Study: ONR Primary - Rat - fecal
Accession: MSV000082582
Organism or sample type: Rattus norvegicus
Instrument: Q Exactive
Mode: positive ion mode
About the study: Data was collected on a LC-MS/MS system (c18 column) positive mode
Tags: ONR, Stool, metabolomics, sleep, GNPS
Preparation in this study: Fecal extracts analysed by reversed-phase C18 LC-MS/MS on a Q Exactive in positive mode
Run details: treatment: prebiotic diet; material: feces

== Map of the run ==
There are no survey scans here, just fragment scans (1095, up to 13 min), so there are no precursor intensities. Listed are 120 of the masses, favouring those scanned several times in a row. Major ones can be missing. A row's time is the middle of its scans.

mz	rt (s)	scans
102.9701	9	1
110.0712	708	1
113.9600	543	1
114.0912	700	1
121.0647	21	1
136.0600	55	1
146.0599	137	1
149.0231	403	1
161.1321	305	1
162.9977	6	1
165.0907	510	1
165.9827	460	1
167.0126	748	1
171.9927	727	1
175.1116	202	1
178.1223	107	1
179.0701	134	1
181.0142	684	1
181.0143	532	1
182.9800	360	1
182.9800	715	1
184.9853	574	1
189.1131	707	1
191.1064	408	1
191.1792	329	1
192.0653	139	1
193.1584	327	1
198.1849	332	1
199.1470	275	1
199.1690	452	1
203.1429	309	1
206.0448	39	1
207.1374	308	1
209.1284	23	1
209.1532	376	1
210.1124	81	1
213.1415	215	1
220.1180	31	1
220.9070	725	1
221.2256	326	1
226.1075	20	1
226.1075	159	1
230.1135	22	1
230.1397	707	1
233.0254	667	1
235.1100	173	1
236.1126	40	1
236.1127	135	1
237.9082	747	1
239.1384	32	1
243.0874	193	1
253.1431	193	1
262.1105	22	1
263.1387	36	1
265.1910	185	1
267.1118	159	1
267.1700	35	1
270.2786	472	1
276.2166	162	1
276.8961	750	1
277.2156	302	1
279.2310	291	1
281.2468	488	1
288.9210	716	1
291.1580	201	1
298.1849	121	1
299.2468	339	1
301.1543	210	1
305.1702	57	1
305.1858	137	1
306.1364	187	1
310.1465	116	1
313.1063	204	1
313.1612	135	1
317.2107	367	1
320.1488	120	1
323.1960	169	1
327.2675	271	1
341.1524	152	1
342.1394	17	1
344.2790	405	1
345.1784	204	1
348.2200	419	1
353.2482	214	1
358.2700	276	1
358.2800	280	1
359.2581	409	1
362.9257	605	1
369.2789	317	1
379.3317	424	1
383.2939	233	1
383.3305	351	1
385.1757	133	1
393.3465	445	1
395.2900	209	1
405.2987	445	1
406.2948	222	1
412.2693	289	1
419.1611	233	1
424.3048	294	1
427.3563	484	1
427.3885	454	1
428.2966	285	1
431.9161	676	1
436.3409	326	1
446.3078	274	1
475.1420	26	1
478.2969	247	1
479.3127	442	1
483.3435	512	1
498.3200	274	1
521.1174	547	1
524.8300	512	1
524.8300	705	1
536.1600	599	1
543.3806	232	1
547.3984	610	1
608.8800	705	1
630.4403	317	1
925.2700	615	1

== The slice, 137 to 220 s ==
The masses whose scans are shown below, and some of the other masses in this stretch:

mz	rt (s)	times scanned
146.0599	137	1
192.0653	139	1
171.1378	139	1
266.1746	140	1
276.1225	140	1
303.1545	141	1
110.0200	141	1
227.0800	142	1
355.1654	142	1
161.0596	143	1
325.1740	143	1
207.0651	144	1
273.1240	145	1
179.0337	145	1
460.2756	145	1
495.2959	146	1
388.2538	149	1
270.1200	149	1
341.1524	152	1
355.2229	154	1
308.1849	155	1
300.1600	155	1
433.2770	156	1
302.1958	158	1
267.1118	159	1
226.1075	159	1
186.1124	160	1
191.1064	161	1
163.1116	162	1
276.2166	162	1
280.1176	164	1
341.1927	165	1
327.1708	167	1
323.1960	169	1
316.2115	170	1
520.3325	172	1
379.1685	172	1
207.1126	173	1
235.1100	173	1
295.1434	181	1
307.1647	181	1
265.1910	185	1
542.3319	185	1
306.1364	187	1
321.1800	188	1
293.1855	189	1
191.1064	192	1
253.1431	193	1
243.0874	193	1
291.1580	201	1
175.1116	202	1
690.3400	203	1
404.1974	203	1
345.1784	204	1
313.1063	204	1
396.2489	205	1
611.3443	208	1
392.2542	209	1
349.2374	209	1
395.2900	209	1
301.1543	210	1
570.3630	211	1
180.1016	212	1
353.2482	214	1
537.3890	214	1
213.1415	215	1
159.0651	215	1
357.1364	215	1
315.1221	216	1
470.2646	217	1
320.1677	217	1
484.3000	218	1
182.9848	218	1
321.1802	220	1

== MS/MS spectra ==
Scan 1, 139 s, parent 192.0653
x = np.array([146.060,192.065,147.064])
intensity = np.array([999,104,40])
C10H10NO3+; most likely C10H9NO3 as [M+H]+. No structure assigned. Confidence 0.77.
Possible structures for C10H9NO3 [M+H]+ (probability):
5-hydroxyindole-3-acetic acid, O=C(O)Cc1c[nH]c2ccc(O)cc12 (0.34)
(2-oxo-2,3-dihydro-1H-indol-3-yl)acetic acid, O=C(O)CC1C(O)=Nc2ccccc21 (0.04)
other (0.62)
Peak formulas, by exact mass:
146.060 = C9H8NO+
192.065 = C10H10NO3+ (precursor)

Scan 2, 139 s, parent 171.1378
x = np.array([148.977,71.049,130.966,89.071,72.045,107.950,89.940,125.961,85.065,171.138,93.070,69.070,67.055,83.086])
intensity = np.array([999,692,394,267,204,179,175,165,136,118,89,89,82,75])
The ion is C10H19O2+. Some main peaks are unassigned, so the spectrum may be mixed.

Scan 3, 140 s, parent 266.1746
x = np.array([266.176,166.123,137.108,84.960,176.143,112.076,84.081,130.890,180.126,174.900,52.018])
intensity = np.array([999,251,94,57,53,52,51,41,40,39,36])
C15H24NO3+; most likely C15H23NO3 as [M+H]+. No structure assigned. Confidence 0.75.
Peak formulas, by exact mass:
52.018 = C3H2N+
84.081 = C5H10N+
112.076 = C6H10NO+
166.123 = C10H16NO+
176.143 = C12H18N+
266.176 = C15H24NO3+ (precursor)

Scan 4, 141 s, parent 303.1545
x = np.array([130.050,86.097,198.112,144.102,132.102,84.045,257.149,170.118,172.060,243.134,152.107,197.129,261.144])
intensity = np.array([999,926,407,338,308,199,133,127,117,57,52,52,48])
C13H23N2O6+; most likely C13H22N2O6 as [M+H]+. No structure assigned. Confidence 0.98. Class: Carboxylic acids and derivatives.
Possible structures for C13H22N2O6 [M+H]+ (probability):
CC(=O)NC(CCC(=O)NC(CC(C)C)C(=O)O)C(=O)O (in silico) (0.19)
other (0.81)
Peak formulas, by exact mass:
84.045 = C4H6NO+
86.097 = C5H12N+
130.050 = C5H8NO3+
132.102 = C6H14NO2+
144.102 = C7H14NO2+
152.107 = C9H14NO+
170.118 = C9H16NO2+
172.060 = C7H10NO4+
197.129 = C10H17N2O2+
198.112 = C10H16NO3+
243.134 = C11H19N2O4+
257.149 = C12H21N2O4+
261.144 = C11H21N2O5+

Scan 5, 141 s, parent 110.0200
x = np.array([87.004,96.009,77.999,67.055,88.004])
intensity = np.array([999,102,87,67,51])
Likely inorganic or metal-containing ion. A better scan would help confirm this. Confidence 0.90.

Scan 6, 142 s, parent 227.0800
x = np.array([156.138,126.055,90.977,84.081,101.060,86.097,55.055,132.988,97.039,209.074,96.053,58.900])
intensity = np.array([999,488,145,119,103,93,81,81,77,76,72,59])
Small ions: 126.055 C6H8NO2+, 101.060 C5H9O2+, 97.039 C4H5N2O+, 86.097 C5H12N+, 84.081 C5H10N+, 55.055 C4H7+. No formula scored well. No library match.

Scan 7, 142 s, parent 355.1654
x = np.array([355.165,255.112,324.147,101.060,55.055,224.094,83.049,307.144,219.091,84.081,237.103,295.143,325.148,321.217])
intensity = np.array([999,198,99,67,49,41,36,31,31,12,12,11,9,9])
Candidate ion formulas, none certain: C20H23N2O4+, score 0.65. Top candidate: [M+H]+ of C20H22N2O4. Assuming C20H23N2O4+: fragments: 307.144 C19H19N2O2+, 255.112 C15H15N2O2+, 237.103 C15H13N2O+, 219.091 C15H11N2+, 101.060 C5H9O2+, 84.081 C5H10N+, 83.049 C5H7O+, 55.055 C4H7+. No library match.

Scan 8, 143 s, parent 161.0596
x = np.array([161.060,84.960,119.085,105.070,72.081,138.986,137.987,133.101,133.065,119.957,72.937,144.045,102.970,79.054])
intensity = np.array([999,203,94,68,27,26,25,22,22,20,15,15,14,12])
Ion formula probably C10H9O2+.

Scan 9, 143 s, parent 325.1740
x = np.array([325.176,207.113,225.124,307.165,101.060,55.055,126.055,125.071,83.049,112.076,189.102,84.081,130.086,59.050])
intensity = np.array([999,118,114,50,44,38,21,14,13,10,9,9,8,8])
Ion formula probably C16H25N2O5+. Confidence 0.80.
Peak formulas, by exact mass:
55.055 = C4H7+
59.050 = C3H7O+
83.049 = C5H7O+
84.081 = C5H10N+
101.060 = C5H9O2+
112.076 = C6H10NO+
125.071 = C6H9N2O+
126.055 = C6H8NO2+
130.086 = C6H12NO2+
189.102 = C11H13N2O+
207.113 = C11H15N2O2+
225.124 = C11H17N2O3+
307.165 = C16H23N2O4+
325.176 = C16H25N2O5+ (precursor)

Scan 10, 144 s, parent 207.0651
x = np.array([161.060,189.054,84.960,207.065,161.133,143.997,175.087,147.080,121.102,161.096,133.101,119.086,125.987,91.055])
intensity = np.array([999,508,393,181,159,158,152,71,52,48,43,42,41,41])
C11H11O4+; most likely C11H10O4 as [M+H]+. No structure assigned. Confidence 0.84.
Peak formulas, by exact mass:
91.055 = C7H7+
119.086 = C9H11+
161.060 = C10H9O2+
189.054 = C11H9O3+
207.065 = C11H11O4+ (precursor)

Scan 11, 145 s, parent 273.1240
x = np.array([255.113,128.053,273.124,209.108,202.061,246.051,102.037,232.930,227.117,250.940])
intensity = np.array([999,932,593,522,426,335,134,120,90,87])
The ion is C15H17N2O3+. A better scan would help confirm this.

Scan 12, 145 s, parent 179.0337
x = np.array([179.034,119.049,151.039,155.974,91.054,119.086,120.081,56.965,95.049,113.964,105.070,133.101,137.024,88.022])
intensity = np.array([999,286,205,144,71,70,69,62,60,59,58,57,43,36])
Neutral losses: CO to 151.039, C2H2O to 137.024. Small ions: 91.054 C7H7+. Commonly read as 91.054 (benzyl or tropylium), though other structures fit. No formula scored well. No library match.

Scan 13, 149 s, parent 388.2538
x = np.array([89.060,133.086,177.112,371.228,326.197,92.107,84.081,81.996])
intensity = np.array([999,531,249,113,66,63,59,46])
[M+NH4]+ of C16H34O9, probably Octaethylene glycol, OCCOCCOCCOCCOCCOCCOCCOCCO. Confidence 0.80. Class: Organooxygen compounds.
Possible structures for C16H34O9 [M+NH4]+ (probability):
Octaethylene glycol, OCCOCCOCCOCCOCCOCCOCCOCCO (0.80)
other (0.20)
Peak formulas, by exact mass:
89.060 = C4H9O2+
133.086 = C6H13O3+
177.112 = C8H17O4+
371.228 = C16H35O9+

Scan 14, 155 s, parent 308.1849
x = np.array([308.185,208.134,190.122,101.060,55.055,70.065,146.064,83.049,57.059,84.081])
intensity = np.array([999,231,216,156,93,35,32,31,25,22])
Ion formula probably C17H26NO4+. Confidence 0.77.
Peak formulas, by exact mass:
55.055 = C4H7+
70.065 = C4H8N+
83.049 = C5H7O+
84.081 = C5H10N+
101.060 = C5H9O2+
190.122 = C12H16NO+
208.134 = C12H18NO2+
308.185 = C17H26NO4+ (precursor)

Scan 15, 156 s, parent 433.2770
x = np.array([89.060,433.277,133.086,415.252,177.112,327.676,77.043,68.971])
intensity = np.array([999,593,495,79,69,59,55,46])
Small ions: 133.086 C6H13O3+, 89.060 C4H9O2+. Commonly read as 133.086 (polyethylene glycol unit), 89.060 (polyethylene glycol unit), though other structures fit. Candidate ion formulas, none certain: C20H42NaO8+, score 0.20. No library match.

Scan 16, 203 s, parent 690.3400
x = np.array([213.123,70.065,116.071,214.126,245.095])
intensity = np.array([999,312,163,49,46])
The ion is C30H52N5O11S+. Confidence 0.91.
Peak formulas, by exact mass:
70.065 = C4H8N+
116.071 = C5H10NO2+
213.123 = C10H17N2O3+

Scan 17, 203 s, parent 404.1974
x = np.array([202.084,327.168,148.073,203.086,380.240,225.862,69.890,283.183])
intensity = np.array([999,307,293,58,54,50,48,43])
Candidate ion formulas, none certain: C19H31N3NaO3S+, score 0.13. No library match.

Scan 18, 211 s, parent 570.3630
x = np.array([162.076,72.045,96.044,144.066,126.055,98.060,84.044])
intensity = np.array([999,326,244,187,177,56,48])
C30H52NO9+; most likely C30H51NO9 as [M+H]+. No structure assigned. Confidence 0.96. Class: Steroids and steroid derivatives.
Peak formulas, by exact mass:
72.045 = C3H6NO+
84.044 = C4H6NO+
96.044 = C5H6NO+
98.060 = C5H8NO+
126.055 = C6H8NO2+
144.066 = C6H10NO3+
162.076 = C6H12NO4+

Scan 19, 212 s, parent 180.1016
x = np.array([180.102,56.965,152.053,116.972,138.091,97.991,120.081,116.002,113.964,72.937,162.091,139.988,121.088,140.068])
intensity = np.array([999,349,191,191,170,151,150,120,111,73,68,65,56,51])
Ion formula probably C10H14NO2+.

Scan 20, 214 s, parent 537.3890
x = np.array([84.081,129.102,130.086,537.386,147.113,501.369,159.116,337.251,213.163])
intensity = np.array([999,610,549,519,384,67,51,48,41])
Neutral formula C30H52N2O6 ([M+H]+); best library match Lys-bMCA, SMILES CC(CCC(=O)NC(CCCCN)C(=O)O)C1CCC2C3C(O)C(O)C4CC(O)CCC4(C)C3CCC12C. Alternative with the same formula: Lys-CA (CC(CCC(=O)NC(CCCCN)C(=O)O)C1CCC2C3C(O)CC4CC(O)CCC4(C)C3CC(O)C12C).
Peak formulas, by exact mass:
84.081 = C5H10N+
129.102 = C6H13N2O+
130.086 = C6H12NO2+
147.113 = C6H15N2O2+
213.163 = C16H21+
501.369 = C30H49N2O4+
537.386 = C30H53N2O6+ (precursor)

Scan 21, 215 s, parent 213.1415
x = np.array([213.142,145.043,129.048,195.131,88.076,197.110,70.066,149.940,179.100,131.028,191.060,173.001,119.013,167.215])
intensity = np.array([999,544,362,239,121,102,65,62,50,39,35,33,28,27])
Neutral losses: H2O to 195.131. Small ions: 70.066 C4H8N+. No formula scored well. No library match.

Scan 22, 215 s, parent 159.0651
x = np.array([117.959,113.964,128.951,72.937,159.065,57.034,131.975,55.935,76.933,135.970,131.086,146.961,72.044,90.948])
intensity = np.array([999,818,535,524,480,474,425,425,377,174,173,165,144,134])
Ion formula probably C7H11O4+. A better scan would help confirm this.

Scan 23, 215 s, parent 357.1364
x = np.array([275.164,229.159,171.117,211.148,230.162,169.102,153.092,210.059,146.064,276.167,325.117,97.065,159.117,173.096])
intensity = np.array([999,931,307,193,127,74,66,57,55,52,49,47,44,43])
Ion formula probably C17H25O6S+. Another ion of the same compound would help confirm this. Confidence 0.50.
Peak formulas, by exact mass:
97.065 = C6H9O+
153.092 = C9H13O2+
159.117 = C12H15+
169.102 = C13H13+
171.117 = C13H15+
173.096 = C12H13O+
211.148 = C16H19+
229.159 = C16H21O+
275.164 = C17H23O3+

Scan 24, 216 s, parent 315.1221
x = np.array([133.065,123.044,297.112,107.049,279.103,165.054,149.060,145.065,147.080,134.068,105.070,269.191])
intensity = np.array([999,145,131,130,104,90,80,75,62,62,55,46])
C18H19O5+; most likely C18H18O5 as [M+H]+. No structure assigned. Confidence 0.98. Class: Furanoid lignans.
Possible structures for C18H18O5 [M+H]+ (probability):
5-Hydroxyenterolactone, O=C1OCC(Cc2cccc(O)c2)C1Cc1cc(O)cc(O)c1 (0.26)
4'-Hydroxyenterolactone, O=C1OCC(Cc2ccc(O)c(O)c2)C1Cc1cccc(O)c1 (0.10)
4-Hydroxyenterolactone, O=C1OCC(Cc2cccc(O)c2)C1Cc1ccc(O)c(O)c1 (0.08)
6'-Hydroxyenterolactone, O=C1OCC(Cc2cc(O)ccc2O)C1Cc1cccc(O)c1 (0.04)
6-Hydroxyenterolactone, O=C1OCC(Cc2cccc(O)c2)C1Cc1cc(O)ccc1O (0.04)
other (0.48)
Peak formulas, by exact mass:
105.070 = C8H9+
107.049 = C7H7O+
123.044 = C7H7O2+
133.065 = C9H9O+
145.065 = C10H9O+
147.080 = C10H11O+
149.060 = C9H9O2+
165.054 = C9H9O3+
297.112 = C18H17O4+

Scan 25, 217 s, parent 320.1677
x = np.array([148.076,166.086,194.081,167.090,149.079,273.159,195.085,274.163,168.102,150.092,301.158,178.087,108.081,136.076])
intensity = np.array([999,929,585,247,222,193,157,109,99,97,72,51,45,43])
Ion formula probably C17H23N2O4+. What was isolated is the M+1 isotope of that ion. Confidence 0.73.

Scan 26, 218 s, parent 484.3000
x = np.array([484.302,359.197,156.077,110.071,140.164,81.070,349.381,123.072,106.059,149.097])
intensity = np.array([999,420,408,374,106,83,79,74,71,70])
Ion formula probably C24H42N3O7+. A better scan would help confirm this. Confidence 0.67.
Peak formulas, by exact mass:
81.070 = C6H9+
110.071 = C5H8N3+
149.097 = C10H13O+
156.077 = C6H10N3O2+
484.302 = C24H42N3O7+ (precursor)

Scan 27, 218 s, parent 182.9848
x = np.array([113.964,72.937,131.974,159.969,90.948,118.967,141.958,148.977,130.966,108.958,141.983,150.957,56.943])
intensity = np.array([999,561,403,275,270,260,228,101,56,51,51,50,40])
Likely inorganic or metal-containing ion. Confidence 0.80.

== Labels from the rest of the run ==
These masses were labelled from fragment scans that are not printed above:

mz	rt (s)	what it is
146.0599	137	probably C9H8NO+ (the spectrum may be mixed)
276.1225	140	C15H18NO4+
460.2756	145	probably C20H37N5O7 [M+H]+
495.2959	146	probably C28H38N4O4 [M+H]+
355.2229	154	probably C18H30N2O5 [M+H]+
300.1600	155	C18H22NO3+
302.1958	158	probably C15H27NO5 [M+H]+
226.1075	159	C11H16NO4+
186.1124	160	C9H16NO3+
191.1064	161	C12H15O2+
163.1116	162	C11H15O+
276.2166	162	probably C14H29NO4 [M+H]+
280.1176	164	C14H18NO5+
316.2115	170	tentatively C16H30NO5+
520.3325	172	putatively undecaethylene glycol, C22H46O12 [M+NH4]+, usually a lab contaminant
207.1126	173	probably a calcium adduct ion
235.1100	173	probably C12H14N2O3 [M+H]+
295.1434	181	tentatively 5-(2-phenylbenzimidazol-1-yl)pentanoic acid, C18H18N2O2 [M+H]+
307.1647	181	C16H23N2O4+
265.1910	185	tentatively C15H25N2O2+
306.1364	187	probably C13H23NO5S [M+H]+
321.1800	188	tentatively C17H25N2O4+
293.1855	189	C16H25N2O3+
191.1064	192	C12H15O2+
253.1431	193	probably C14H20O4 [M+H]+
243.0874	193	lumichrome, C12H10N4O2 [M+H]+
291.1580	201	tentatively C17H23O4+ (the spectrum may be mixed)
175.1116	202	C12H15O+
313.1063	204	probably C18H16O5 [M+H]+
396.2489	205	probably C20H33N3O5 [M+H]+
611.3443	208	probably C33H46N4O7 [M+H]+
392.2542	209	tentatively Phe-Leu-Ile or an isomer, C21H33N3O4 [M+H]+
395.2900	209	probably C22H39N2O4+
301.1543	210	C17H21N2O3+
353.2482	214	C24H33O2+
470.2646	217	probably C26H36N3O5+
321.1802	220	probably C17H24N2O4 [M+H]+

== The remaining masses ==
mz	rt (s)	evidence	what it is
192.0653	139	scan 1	probably C10H9NO3 [M+H]+
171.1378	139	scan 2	probably C10H19O2+ (the spectrum may be mixed)
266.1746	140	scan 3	probably C15H23NO3 [M+H]+
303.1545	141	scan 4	probably C13H22N2O6 [M+H]+
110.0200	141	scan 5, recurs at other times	probably an inorganic or metal-containing ion (perhaps background, or a peak's tail)
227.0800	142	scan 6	no label
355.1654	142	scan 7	no label
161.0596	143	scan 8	tentatively C10H9O2+
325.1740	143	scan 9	tentatively C16H25N2O5+
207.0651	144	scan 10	probably C11H10O4 [M+H]+
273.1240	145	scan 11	probably C15H17N2O3+
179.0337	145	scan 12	no label
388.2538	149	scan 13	likely Octaethylene glycol, C16H34O9 [M+NH4]+, usually a lab contaminant
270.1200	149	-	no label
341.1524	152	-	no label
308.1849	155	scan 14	tentatively C17H26NO4+
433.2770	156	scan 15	no label
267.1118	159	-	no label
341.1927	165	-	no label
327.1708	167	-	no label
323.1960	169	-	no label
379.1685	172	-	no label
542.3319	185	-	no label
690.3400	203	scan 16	C30H52N5O11S+
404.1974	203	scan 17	no label
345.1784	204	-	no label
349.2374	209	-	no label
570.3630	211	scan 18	probably C30H51NO9 [M+H]+
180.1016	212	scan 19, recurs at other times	tentatively C10H14NO2+ (perhaps background, or a peak's tail)
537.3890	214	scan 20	putatively Lys-bMCA or an isomer, C30H52N2O6 [M+H]+
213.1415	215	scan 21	no label
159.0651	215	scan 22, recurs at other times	tentatively C7H11O4+ (perhaps background, or a peak's tail)
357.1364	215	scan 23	tentatively C17H25O6S+
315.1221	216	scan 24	probably C18H18O5 [M+H]+
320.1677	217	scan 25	perhaps an isotope peak of C17H23N2O4+
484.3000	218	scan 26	tentatively C24H42N3O7+
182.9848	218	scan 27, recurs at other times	probably an inorganic or metal-containing ion (perhaps background, or a peak's tail)